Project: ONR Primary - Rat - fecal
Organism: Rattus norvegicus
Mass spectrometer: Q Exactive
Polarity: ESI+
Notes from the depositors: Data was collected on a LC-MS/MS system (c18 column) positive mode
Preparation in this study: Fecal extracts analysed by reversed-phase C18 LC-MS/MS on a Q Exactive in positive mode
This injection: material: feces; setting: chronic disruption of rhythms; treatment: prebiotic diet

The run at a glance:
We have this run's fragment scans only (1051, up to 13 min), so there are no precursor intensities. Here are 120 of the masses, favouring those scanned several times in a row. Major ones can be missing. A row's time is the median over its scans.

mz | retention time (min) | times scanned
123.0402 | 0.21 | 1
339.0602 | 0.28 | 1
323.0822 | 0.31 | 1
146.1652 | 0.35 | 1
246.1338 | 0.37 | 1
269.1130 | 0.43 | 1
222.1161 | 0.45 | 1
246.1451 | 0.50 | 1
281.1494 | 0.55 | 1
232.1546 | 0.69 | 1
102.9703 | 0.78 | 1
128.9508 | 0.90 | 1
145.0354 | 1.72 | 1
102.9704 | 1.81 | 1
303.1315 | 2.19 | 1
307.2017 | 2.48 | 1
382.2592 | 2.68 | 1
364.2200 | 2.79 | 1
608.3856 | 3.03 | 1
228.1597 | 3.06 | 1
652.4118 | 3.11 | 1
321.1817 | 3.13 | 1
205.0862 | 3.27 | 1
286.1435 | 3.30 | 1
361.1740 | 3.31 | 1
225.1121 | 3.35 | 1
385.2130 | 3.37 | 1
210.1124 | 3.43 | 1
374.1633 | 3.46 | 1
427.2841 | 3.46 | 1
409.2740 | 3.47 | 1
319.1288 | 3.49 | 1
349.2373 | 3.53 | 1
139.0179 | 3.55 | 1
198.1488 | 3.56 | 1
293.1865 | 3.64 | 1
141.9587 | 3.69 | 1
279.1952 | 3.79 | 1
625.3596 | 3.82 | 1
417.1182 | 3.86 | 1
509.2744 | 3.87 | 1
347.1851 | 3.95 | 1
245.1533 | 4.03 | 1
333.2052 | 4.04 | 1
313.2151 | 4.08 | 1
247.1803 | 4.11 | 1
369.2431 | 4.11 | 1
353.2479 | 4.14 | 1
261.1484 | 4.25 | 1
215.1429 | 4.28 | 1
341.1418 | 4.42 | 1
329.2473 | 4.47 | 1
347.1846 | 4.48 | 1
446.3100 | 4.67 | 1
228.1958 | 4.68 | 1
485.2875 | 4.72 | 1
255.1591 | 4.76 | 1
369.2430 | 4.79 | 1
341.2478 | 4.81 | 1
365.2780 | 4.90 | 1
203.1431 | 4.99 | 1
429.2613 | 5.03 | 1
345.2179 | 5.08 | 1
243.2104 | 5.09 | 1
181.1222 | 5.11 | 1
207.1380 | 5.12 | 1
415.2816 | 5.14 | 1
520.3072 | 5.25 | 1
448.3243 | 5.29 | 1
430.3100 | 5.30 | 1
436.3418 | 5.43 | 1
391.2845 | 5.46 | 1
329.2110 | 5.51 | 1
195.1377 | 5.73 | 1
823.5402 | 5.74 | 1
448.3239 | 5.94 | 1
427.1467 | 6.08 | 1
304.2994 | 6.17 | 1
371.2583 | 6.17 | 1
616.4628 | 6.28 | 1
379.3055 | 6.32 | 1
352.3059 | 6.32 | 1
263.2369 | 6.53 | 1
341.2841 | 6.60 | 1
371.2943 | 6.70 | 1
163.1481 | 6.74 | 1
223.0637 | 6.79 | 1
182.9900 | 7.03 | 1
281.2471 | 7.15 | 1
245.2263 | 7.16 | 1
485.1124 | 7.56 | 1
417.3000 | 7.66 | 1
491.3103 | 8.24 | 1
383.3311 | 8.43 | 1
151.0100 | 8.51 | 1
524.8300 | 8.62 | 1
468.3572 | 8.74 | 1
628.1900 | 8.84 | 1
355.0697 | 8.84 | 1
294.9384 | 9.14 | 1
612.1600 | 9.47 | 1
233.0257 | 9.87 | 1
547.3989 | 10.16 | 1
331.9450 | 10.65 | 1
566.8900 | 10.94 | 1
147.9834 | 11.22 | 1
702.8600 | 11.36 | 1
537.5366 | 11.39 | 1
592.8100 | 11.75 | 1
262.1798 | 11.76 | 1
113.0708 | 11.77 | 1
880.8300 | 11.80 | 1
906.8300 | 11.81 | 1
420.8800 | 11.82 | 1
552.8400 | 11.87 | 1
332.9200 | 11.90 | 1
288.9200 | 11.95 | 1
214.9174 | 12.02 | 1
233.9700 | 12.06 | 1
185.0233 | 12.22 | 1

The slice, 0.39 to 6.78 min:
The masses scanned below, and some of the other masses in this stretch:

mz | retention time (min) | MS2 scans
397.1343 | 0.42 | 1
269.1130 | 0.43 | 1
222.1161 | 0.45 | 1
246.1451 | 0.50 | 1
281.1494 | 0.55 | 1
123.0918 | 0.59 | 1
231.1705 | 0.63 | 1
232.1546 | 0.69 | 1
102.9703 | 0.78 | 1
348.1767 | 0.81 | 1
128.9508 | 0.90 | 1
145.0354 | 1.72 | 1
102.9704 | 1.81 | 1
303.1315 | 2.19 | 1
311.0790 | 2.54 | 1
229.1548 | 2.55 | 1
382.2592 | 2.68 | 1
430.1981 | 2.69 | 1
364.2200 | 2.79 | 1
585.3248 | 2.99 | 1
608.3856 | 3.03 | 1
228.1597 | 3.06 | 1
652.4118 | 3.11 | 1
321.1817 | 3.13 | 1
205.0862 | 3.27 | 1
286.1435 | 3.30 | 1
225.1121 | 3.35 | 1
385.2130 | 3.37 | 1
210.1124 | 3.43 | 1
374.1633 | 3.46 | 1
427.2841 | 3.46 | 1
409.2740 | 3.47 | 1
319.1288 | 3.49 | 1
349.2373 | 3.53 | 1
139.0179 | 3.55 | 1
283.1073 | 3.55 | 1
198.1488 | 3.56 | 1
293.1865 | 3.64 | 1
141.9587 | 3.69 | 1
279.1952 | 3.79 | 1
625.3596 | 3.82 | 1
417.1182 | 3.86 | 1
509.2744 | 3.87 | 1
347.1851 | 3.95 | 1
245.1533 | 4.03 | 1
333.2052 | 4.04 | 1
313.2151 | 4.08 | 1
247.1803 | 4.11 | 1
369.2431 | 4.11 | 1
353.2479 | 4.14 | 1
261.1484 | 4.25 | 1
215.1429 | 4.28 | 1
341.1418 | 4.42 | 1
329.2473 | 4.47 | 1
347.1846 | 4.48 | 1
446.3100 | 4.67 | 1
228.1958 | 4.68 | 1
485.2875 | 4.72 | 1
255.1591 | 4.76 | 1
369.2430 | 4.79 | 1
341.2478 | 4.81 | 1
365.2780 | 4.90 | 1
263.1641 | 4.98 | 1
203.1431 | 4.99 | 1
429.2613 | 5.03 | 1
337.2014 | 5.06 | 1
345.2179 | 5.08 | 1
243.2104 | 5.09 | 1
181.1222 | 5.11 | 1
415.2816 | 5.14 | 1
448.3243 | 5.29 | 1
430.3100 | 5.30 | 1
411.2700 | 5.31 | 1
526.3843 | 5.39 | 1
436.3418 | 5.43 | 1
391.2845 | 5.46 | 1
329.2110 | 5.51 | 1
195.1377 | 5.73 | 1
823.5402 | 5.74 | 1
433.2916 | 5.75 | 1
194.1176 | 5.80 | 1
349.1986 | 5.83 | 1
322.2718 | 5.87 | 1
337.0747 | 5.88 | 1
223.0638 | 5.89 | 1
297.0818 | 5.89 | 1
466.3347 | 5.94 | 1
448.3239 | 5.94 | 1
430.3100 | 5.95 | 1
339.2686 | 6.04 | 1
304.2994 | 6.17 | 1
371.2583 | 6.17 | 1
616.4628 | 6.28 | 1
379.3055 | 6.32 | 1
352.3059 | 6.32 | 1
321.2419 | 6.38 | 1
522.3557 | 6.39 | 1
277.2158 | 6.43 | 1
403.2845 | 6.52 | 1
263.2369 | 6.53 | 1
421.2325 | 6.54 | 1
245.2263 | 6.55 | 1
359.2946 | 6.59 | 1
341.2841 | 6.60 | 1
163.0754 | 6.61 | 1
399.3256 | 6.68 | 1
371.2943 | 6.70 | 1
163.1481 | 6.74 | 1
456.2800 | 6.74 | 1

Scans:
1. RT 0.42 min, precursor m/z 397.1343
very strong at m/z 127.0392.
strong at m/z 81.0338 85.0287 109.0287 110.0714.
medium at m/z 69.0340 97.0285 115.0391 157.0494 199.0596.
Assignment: Ion formula probably C15H25O12+. Estimated probability 0.79.
Peak assignments: 69.0340 C4H5O+; 81.0338 C5H5O+; 85.0287 C4H5O2+; 97.0285 C5H5O2+; 109.0287 C6H5O2+; 115.0391 C5H7O3+; 127.0392 C6H7O3+; 157.0494 C7H9O4+; 199.0596 C9H11O5+ loss of C6H14O7

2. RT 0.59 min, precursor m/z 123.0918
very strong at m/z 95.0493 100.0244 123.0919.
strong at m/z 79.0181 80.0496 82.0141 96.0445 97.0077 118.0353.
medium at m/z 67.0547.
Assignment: Ion formula probably C7H11N2+. This scan alone may not settle the call.

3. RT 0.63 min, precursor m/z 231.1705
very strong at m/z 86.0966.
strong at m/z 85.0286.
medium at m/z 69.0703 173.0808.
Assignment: Likely formula C11H22N2O3 ([M+H]+, ion C11H23N2O3+). Estimated probability 0.95.
Ranked candidates for C11H22N2O3 [M+H]+: 0.11 H-Ile-Val-OH, CCC(C)C(N)C(=O)NC(C(=O)O)C(C)C; 0.05 Leucylvaline, CC(C)CC(N)C(=O)NC(C(=O)O)C(C)C; 0.84 not listed
Peak assignments: 69.0703 C5H9+ loss of C6H14N2O3; 85.0286 C4H5O2+ loss of C7H18N2O; 86.0966 C5H12N+ loss of C6H11NO3

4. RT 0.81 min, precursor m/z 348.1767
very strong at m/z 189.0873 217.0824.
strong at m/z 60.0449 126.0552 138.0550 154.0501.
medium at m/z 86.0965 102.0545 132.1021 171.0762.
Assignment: Likely formula C14H25N3O7 ([M+H]+, ion C14H26N3O7+). Estimated probability 0.95.
Ranked candidates for C14H25N3O7 [M+H]+: 0.24 Ser-Glu-Leu, CC(C)CC(NC(=O)C(CCC(=O)O)NC(=O)C(N)CO)C(=O)O; 0.07 Ser-Glu-Ile, CCC(C)C(NC(=O)C(CCC(=O)O)NC(=O)C(N)CO)C(=O)O; 0.69 not listed
Peak assignments: 60.0449 C2H6NO+; 86.0965 C5H12N+; 102.0545 C4H8NO2+; 126.0552 C6H8NO2+; 132.1021 C6H14NO2+; 138.0550 C7H8NO2+; 154.0501 C7H8NO3+ loss of C7H18N2O4; 171.0762 C7H11N2O3+ loss of C7H15NO4; 189.0873 C7H13N2O4+ loss of C7H13NO3; 217.0824 C8H13N2O5+ loss of C6H13NO2

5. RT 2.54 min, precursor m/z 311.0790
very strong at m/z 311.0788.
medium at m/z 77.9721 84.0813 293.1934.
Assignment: Ion formula probably C15H16KN2O3+. This ion alone may not settle the call.

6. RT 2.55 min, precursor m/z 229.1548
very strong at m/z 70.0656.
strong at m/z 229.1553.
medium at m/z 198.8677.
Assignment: Likely formula C11H20N2O3 ([M+H]+, ion C11H21N2O3+). Estimated probability 0.71.
Ranked candidates for C11H20N2O3 [M+H]+: 0.32 Pro-ile, CCC(C)C(NC(=O)C1CCCN1)C(=O)O; 0.68 not listed
Peak assignments: 70.0656 C4H8N+ loss of C7H13NO3; 229.1553 precursor

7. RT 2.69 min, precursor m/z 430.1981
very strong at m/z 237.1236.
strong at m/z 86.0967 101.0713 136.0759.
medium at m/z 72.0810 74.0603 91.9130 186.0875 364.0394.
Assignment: [M+H]+ of C22H27N3O6; probably Thr-Tyr-Phe, CC(O)C(N)C(=O)NC(Cc1ccc(O)cc1)C(=O)NC(Cc1ccccc1)C(=O)O or a near isomer. Estimated probability 0.71.
Peak assignments: 72.0810 C4H10N+; 74.0603 C3H8NO+; 86.0967 C5H12N+; 101.0713 C4H9N2O+; 136.0759 C8H10NO+; 186.0875 C7H12N3O3+; 237.1236 C12H17N2O3+ loss of C10H11NO3

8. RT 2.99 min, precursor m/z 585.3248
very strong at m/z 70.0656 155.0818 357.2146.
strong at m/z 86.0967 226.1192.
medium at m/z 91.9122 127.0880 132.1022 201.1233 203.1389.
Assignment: Likely formula C26H44N6O9 ([M+H]+, ion C26H45N6O9+). Estimated probability 0.89. Class: Polypeptides.
Peak assignments: 70.0656 C4H8N+; 86.0967 C5H12N+; 132.1022 C6H14NO2+; 155.0818 C7H11N2O2+; 201.1233 C9H17N2O3+; 203.1389 C9H19N2O3+; 226.1192 C10H16N3O3+; 357.2146 C16H29N4O5+

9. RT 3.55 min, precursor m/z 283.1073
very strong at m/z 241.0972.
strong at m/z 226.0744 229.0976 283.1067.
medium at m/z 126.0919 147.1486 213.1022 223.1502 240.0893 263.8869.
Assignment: Ion formula probably C16H15N2O3+. This ion alone may not settle the call. Estimated probability 0.82.
Peak assignments: 213.1022 C13H13N2O+ loss of C3H2O2; 226.0744 C13H10N2O2+•; 229.0976 C13H13N2O2+ loss of C3H2O; 241.0972 C14H13N2O2+ loss of C2H2O; 283.1067 precursor

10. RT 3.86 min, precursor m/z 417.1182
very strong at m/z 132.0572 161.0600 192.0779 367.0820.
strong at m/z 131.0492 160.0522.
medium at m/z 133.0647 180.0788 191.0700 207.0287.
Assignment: Tentatively Cleomiscosin C, COc1cc(C2Oc3c(OC)cc4ccc(=O)oc4c3OC2CO)cc(OC)c1O or a related isomer (C21H20O9, [M+H]+). Estimated probability 0.52.
Ranked candidates for C21H20O9 [M+H]+: 0.43 Cleomiscosin C, COc1cc(C2Oc3c(OC)cc4ccc(=O)oc4c3OC2CO)cc(OC)c1O; 0.20 Clemiscosin D, COc1cc(C2Oc3c(c(OC)cc4ccc(=O)oc34)OC2CO)cc(OC)c1O; 0.03 COc1cc2ccc(=O)oc2c2c1OC(CO)C(c1ccc(O)c(OC)c1OC)O2; 0.34 not listed
Peak assignments: 131.0492 C9H7O+; 132.0572 C9H8O+•; 133.0647 C9H9O+; 160.0522 C10H8O2+•; 161.0600 C10H9O2+; 180.0788 C10H12O3+•; 191.0700 C11H11O3+; 192.0779 C11H12O3+•; 207.0287 C10H7O5+; 367.0820 C20H15O7+

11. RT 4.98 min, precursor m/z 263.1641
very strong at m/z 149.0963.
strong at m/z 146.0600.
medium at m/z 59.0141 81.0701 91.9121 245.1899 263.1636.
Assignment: Ion formula C16H23O3+; adduct and structure open. This scan alone may not settle the call. Estimated probability 0.97.
Peak assignments: 81.0701 C6H9+ loss of C10H14O3; 149.0963 C10H13O+ loss of C6H10O2; 263.1636 precursor

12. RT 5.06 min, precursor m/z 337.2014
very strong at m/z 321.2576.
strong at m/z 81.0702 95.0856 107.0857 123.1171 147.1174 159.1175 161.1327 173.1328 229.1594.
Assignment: Ion formula probably C19H29O5+. Estimated probability 0.70.
Peak assignments: 81.0702 C6H9+; 95.0856 C7H11+; 107.0857 C8H11+; 123.1171 C9H15+; 147.1174 C11H15+ loss of C8H14O5; 159.1175 C12H15+ loss of C7H14O5; 161.1327 C12H17+ loss of C7H12O5; 173.1328 C13H17+ loss of C6H12O5; 229.1594 C16H21O+ loss of C3H8O4

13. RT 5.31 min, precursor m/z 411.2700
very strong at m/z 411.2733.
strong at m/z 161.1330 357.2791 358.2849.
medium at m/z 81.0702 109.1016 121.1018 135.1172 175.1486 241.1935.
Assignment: Small ions: 161.1330 C12H17+, 135.1172 C10H15+, 121.1018 C9H13+, 109.1016 C8H13+, 81.0702 C6H9+. No formula scored well. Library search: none.

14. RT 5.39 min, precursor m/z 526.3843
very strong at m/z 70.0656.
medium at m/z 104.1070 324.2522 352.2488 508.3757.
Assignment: Small ions: 104.1070 C5H14NO+, 70.0656 C4H8N+. Tentative formulas, best first: C28H52N3O6+ 0.31. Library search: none.

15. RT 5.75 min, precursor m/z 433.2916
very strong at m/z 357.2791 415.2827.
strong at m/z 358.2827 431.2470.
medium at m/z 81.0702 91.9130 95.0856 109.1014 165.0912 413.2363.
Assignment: Precursor loses H2O to 415.2827. Small ions: 109.1014 C8H13+, 95.0856 C7H11+, 81.0702 C6H9+. Tentative formulas, best first: C24H42NaO5+ 0.12. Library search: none. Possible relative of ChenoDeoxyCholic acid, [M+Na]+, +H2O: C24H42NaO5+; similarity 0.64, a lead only.

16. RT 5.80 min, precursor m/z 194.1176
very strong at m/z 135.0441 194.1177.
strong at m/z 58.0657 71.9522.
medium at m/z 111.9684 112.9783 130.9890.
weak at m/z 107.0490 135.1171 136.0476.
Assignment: Likely formula C11H16NO2 ([M]+, ion C11H16NO2+). Estimated probability 0.81.
Ranked candidates for C11H16NO2 [M]+: 0.48 (4-carboxyphenyl)methyl-trimethylazanium, C[N+](C)(C)Cc1ccc(C(=O)O)cc1; 0.03 (3-carboxyphenyl)methyl-trimethylazanium, C[N+](C)(C)Cc1cccc(C(=O)O)c1; 0.49 not listed
Peak assignments: 58.0657 C3H8N+ loss of C8H8O2; 107.0490 C7H7O+ loss of C4H9NO; 135.0441 C8H7O2+ loss of C3H9N; 135.1171 C10H15+ loss of CHNO2; 194.1177 precursor

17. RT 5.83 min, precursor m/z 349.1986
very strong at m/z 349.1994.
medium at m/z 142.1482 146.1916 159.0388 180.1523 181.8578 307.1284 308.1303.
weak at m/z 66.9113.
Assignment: Ion formula C18H30NaO5+; adduct and structure open. This ion alone may not settle the call.

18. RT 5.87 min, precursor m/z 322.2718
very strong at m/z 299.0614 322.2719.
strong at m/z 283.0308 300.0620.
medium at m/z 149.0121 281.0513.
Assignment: Ion formula C18H37NNaO2+; adduct and structure open. This ion alone may not settle the call. Some main peaks are unassigned, so the spectrum may be mixed.

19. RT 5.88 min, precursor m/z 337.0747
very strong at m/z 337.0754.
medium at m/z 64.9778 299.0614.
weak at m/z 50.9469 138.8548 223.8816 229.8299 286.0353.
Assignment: Reads as siloxane background ion. This scan alone may not settle the call. Estimated probability 0.93.

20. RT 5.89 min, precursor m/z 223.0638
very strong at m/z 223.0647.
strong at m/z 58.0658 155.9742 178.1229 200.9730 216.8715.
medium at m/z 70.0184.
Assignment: Reads as inorganic or metal-containing ion. This scan alone may not settle the call. Estimated probability 0.78.

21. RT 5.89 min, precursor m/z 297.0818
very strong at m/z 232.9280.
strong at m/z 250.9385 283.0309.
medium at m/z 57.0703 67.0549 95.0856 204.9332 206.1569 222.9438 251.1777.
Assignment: Reads as metal adduct ion. This scan alone may not settle the call. Estimated probability 0.71.

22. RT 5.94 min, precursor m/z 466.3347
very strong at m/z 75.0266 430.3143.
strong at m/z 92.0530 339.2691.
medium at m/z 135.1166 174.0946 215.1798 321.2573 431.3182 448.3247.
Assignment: Tentatively CSCCNC(=O)CCC(C)C1CCC2C3CCC4CC(O)CCC4(C)C3CC(O)C12C or a related isomer (C27H47NO3S, [M+H]+). Estimated probability 0.52. Class: Steroids and steroid derivatives.
Ranked candidates for C27H47NO3S [M+H]+: 0.30 CSCCNC(=O)CCC(C)C1CCC2C3CCC4CC(O)CCC4(C)C3CC(O)C12C; 0.19 CSCCNC(=O)CCC(C)C1CCC2C3C(O)CC4CC(O)CCC4(C)C3CCC12C; 0.51 not listed
Peak assignments: 75.0266 C3H7S+; 92.0530 C3H10NS+; 135.1166 C10H15+; 174.0946 C8H16NOS+; 215.1798 C16H23+; 321.2573 C24H33+; 339.2691 C24H35O+; 430.3143 C27H44NOS+ loss of 2 H2O; 448.3247 C27H46NO2S+ loss of H2O

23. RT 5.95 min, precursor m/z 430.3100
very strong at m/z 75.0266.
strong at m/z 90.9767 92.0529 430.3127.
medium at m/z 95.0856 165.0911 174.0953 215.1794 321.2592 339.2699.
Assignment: Small ions: 95.0856 C7H11+. No formula scored well. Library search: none.

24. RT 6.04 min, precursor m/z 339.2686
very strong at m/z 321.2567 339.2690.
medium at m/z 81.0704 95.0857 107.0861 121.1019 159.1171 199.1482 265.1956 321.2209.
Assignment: Ion formula probably C24H35O+.

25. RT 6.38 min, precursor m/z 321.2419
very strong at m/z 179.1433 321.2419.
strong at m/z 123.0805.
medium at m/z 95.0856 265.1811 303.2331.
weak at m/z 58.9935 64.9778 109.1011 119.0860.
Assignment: Ion formula C20H33O3+; adduct and structure open. Estimated probability 1.00.
Peak assignments: 95.0856 C7H11+; 109.1011 C8H13+; 119.0860 C9H11+; 123.0805 C8H11O+ loss of C12H22O2; 179.1433 C12H19O+ loss of C8H14O2; 265.1811 C16H25O3+ loss of C4H8; 303.2331 C20H31O2+ loss of H2O; 321.2419 precursor

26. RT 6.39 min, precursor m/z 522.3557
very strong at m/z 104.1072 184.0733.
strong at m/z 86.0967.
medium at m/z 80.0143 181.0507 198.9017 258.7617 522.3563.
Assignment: lysophosphatidylcholine; LPC 18:1; C26H52NO7P; [M+H]+.
Peak assignments: 86.0967 C5H12N+; 104.1072 C5H14NO+; 181.0507 C9H9O4+; 184.0733 C5H15NO4P+; 522.3563 precursor

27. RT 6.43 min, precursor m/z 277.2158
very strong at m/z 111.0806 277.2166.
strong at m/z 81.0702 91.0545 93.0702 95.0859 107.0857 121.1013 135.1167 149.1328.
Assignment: Ion formula C18H29O2+; adduct and structure open. Estimated probability 1.00.
Peak assignments: 81.0702 C6H9+ loss of C12H20O2; 91.0545 C7H7+ loss of C11H22O2; 93.0702 C7H9+ loss of C11H20O2; 95.0859 C7H11+ loss of C11H18O2; 107.0857 C8H11+ loss of C10H18O2; 111.0806 C7H11O+ loss of C11H18O; 121.1013 C9H13+ loss of C9H16O2; 135.1167 C10H15+ loss of C8H14O2; 149.1328 C11H17+ loss of C7H12O2; 277.2166 precursor

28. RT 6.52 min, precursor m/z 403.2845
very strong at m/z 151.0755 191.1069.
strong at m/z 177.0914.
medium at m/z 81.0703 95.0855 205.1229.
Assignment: Ion formula C25H39O4+; adduct and structure open. Estimated probability 1.00.
Peak assignments: 81.0703 C6H9+; 95.0855 C7H11+; 151.0755 C9H11O2+; 177.0914 C11H13O2+; 191.1069 C12H15O2+; 205.1229 C13H17O2+ loss of C12H22O2

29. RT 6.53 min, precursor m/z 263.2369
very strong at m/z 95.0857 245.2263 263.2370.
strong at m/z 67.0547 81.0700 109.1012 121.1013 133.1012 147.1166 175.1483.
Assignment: Ion formula C18H31O+; adduct and structure open. Estimated probability 1.00. Class: Fatty Acyls.
Peak assignments: 67.0547 C5H7+ loss of C13H24O; 81.0700 C6H9+ loss of C12H22O; 95.0857 C7H11+ loss of C11H20O; 109.1012 C8H13+ loss of C10H18O; 121.1013 C9H13+ loss of C9H18O; 133.1012 C10H13+ loss of C8H18O; 147.1166 C11H15+ loss of C7H16O; 175.1483 C13H19+ loss of C5H12O; 245.2263 C18H29+ loss of H2O; 263.2370 precursor

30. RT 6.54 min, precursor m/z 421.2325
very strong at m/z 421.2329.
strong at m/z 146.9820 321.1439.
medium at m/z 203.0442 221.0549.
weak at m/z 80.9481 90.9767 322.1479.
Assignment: Likely formula C18H39O7P ([M+Na]+, ion C18H39NaO7P+). Estimated probability 0.99.
Ranked candidates for C18H39O7P [M+Na]+: 0.17 Tri(butoxyethyl)phosphate, CCCCOCCOP(=O)(OCCOCCCC)OCCOCCCC; 0.83 not listed
Peak assignments: 146.9820 C2H5NaO4P+; 203.0442 C6H13NaO4P+; 221.0549 C6H15NaO5P+; 321.1439 C12H27NaO6P+ loss of C6H12O; 421.2329 precursor

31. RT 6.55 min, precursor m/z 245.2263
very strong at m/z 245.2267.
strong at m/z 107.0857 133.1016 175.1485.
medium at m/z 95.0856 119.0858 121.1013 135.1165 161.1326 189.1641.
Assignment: Ion formula C18H29+; adduct and structure open. Estimated probability 0.99.
Peak assignments: 95.0856 C7H11+ loss of C11H18; 107.0857 C8H11+ loss of C10H18; 119.0858 C9H11+ loss of C9H18; 121.1013 C9H13+ loss of C9H16; 133.1016 C10H13+ loss of C8H16; 135.1165 C10H15+ loss of C8H14; 161.1326 C12H17+ loss of C6H12; 175.1485 C13H19+ loss of C5H10; 189.1641 C14H21+ loss of C4H8; 245.2267 precursor

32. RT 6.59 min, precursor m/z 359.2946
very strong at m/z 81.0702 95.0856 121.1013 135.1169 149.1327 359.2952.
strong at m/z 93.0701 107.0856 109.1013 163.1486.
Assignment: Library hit: Lithocholic acid; C24H40O3; [M+H-H2O]+; CC(CCC(=O)O)C1CCC2C3CCC4CC(O)CCC4(C)C3CCC12C.
Peak assignments: 81.0702 C6H9+; 93.0701 C7H9+; 95.0856 C7H11+; 107.0856 C8H11+; 109.1013 C8H13+; 121.1013 C9H13+; 135.1169 C10H15+; 149.1327 C11H17+; 163.1486 C12H19+ loss of C12H20O2; 359.2952 precursor

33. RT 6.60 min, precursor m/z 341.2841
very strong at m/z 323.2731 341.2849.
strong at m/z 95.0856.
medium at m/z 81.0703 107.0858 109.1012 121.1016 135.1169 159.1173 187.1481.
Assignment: Ion formula C24H37O+; adduct and structure open. Estimated probability 1.00. Class: Steroids and steroid derivatives.
Ranked candidates: 0.04 CC(CCC=O)C1CCC2C3CCC4CC(O)CCC4(C)C3=CCC12C as [M+H-H2O]+; 0.03 CC(=O)CCCC1CCC2C3CC=C4CC(O)CCC4(C)C3CCC12C as [M+H-H2O]+; 0.03 Lithocholic acid, CC(CCC(=O)O)C1CCC2C3CCC4CC(O)CCC4(C)C3CCC12C as [M+H-2H2O]+; 0.90 not listed
Peak assignments: 81.0703 C6H9+; 95.0856 C7H11+; 107.0858 C8H11+; 109.1012 C8H13+; 121.1016 C9H13+; 135.1169 C10H15+; 159.1173 C12H15+ loss of C12H22O; 187.1481 C14H19+ loss of C10H18O; 323.2731 C24H35+ loss of H2O; 341.2849 precursor

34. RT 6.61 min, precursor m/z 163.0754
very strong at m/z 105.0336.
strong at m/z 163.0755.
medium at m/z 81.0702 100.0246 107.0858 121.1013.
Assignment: Ion formula C10H11O2+; adduct and structure open. Estimated probability 0.98.
Peak assignments: 81.0702 C6H9+ loss of C4H2O2; 105.0336 C7H5O+ loss of C3H6O; 107.0858 C8H11+ loss of C2O2; 163.0755 precursor

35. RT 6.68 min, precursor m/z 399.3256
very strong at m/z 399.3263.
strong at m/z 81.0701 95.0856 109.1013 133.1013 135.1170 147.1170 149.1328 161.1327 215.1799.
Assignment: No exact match. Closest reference: ChenoDeoxyCholic acid, CC(CCC(=O)O)C1CCC2C3C(O)CC4CC(O)CCC4(C)C3CCC12C ([M+H-2H2O]+ 357.2788), shifted by +42.0470 (+C3H6). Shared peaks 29, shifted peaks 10. That gives C27H43O2+.
Peak assignments: 81.0701 C6H9+; 95.0856 C7H11+; 109.1013 C8H13+; 133.1013 C10H13+; 135.1170 C10H15+; 147.1170 C11H15+; 149.1328 C11H17+; 161.1327 C12H17+; 215.1799 C16H23+ loss of C11H20O2; 399.3263 precursor

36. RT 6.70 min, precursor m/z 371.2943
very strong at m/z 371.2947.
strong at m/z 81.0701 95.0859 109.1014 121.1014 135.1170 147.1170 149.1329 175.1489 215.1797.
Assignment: Ion formula C25H39O2+; adduct and structure open. Estimated probability 1.00.
Peak assignments: 81.0701 C6H9+; 95.0859 C7H11+; 109.1014 C8H13+; 121.1014 C9H13+; 135.1170 C10H15+; 147.1170 C11H15+; 149.1329 C11H17+; 175.1489 C13H19+ loss of C12H20O2; 215.1797 C16H23+ loss of C9H16O2; 371.2947 precursor

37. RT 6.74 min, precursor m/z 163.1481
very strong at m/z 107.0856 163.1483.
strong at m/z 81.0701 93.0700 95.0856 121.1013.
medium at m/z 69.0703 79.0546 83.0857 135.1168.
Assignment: Ion formula C12H19+; adduct and structure open. Estimated probability 0.99.
Peak assignments: 69.0703 C5H9+ loss of C7H10; 79.0546 C6H7+ loss of C6H12; 81.0701 C6H9+ loss of C6H10; 83.0857 C6H11+ loss of C6H8; 93.0700 C7H9+ loss of C5H10; 95.0856 C7H11+ loss of C5H8; 107.0856 C8H11+ loss of C4H8; 121.1013 C9H13+ loss of C3H6; 135.1168 C10H15+ loss of C2H4; 163.1483 precursor

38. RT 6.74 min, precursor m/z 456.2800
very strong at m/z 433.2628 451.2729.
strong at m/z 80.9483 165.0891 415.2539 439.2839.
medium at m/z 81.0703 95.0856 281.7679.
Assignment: Small ions: 95.0856 C7H11+, 81.0703 C6H9+. No formula scored well. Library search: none.

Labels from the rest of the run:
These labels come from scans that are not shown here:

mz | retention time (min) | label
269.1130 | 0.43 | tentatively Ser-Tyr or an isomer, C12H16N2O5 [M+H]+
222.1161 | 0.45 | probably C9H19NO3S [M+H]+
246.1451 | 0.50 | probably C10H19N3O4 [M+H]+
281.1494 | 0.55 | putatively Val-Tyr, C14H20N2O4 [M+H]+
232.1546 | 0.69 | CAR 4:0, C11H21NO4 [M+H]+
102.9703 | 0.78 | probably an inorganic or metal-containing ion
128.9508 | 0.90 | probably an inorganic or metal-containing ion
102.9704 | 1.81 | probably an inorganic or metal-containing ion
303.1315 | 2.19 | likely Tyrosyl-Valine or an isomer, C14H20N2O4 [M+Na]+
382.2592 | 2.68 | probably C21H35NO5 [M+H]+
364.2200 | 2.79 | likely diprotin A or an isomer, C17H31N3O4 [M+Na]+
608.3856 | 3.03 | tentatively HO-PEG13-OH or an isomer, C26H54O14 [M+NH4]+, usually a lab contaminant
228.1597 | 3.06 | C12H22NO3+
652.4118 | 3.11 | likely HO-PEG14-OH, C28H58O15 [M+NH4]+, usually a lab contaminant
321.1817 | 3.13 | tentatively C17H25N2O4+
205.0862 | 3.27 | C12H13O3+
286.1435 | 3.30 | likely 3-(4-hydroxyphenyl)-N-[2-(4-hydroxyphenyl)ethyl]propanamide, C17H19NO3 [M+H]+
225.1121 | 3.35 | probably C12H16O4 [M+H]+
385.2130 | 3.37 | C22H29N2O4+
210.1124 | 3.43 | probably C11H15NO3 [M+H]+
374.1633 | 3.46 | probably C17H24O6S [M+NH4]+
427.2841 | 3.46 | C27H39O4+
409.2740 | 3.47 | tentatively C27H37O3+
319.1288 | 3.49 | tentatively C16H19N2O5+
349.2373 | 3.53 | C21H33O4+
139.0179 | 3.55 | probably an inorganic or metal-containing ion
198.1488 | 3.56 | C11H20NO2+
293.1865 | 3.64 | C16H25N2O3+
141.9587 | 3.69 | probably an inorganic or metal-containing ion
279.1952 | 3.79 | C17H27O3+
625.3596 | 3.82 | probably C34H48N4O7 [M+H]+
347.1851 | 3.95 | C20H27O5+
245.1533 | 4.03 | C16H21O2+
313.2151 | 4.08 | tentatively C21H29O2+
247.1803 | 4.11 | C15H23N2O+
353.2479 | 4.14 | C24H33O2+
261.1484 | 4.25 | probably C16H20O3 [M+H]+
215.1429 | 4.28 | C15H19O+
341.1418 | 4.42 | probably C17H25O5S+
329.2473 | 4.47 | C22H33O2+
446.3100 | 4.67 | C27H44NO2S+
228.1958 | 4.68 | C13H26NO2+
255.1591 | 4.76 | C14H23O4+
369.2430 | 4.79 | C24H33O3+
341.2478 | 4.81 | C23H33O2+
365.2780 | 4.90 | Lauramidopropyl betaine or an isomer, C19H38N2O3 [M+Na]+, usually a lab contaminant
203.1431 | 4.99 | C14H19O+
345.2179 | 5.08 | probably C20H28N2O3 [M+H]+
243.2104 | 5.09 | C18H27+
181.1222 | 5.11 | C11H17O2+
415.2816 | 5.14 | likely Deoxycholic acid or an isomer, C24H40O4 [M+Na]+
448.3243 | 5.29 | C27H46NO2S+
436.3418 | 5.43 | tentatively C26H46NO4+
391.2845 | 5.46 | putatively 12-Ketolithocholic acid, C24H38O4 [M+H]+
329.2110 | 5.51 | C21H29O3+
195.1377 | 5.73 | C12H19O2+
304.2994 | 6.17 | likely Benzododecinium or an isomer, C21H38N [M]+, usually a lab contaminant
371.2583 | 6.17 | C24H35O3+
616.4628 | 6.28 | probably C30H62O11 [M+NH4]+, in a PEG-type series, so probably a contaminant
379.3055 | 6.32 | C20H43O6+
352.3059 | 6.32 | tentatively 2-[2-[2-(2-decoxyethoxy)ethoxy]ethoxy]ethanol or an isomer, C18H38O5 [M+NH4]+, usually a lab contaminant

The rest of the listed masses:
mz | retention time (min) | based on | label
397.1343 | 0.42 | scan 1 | tentatively C15H25O12+
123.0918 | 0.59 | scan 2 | tentatively C7H11N2+
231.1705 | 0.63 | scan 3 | probably C11H22N2O3 [M+H]+
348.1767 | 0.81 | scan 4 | probably C14H25N3O7 [M+H]+
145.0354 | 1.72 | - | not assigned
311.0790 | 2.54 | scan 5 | tentatively C15H16KN2O3+
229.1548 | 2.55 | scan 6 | probably C11H20N2O3 [M+H]+
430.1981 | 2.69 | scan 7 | likely Thr-Tyr-Phe or an isomer, C22H27N3O6 [M+H]+
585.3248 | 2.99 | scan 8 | probably C26H44N6O9 [M+H]+
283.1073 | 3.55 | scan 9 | tentatively C16H15N2O3+
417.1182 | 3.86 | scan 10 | tentatively Cleomiscosin C or an isomer, C21H20O9 [M+H]+
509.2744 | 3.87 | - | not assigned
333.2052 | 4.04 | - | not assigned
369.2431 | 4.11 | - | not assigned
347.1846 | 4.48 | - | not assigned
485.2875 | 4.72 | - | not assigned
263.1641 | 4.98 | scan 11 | probably C16H23O3+
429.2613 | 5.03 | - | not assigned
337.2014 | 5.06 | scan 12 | tentatively C19H29O5+
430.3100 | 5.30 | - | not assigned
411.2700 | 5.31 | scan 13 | not assigned
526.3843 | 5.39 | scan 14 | not assigned
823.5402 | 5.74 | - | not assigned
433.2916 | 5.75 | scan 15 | not assigned
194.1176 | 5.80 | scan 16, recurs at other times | probably C11H16NO2 [M]+ (perhaps background, or a peak's tail)
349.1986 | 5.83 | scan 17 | probably C18H30NaO5+
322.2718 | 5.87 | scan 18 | probably C18H37NNaO2+ (the spectrum may be mixed)
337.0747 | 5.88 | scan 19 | probably a siloxane background ion
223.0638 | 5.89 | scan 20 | probably an inorganic or metal-containing ion
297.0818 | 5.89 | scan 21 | probably a metal adduct ion
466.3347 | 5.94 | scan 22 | tentatively CSCCNC(=O)CCC(C)C1CCC2C3CCC4CC(O)CCC4(C)C3CC(O)C12C or an isomer, C27H47NO3S [M+H]+
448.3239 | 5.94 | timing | probably [M+H-H2O]+ of the molecule that gives 466.3347 (C27H47NO3S)
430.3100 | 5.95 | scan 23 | not assigned
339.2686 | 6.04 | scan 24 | tentatively C24H35O+
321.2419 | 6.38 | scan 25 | C20H33O3+
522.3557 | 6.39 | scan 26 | LPC 18:1, C26H52NO7P [M+H]+
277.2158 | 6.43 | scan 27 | C18H29O2+
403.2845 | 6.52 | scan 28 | C25H39O4+
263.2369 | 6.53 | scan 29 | C18H31O+
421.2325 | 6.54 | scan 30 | probably C18H39O7P [M+Na]+
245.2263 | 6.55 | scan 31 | C18H29+
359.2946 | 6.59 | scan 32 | putatively Lithocholic acid, C24H40O3 [M+H-H2O]+
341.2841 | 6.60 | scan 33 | C24H37O+
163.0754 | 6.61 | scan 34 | C10H11O2+
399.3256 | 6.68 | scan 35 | C27H43O2+
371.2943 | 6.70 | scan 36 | C25H39O2+
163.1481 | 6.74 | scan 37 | C12H19+
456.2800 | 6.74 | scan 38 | not assigned

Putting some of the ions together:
- At 5.94 min, 2 masses probably come from one molecule, tentatively CSCCNC(=O)CCC(C)C1CCC2C3CCC4CC(O)CCC4(C)C3CC(O)C12C or an isomer (C27H47NO3S): 466.3347 [M+H]+ and 448.3239 [M+H-H2O]+.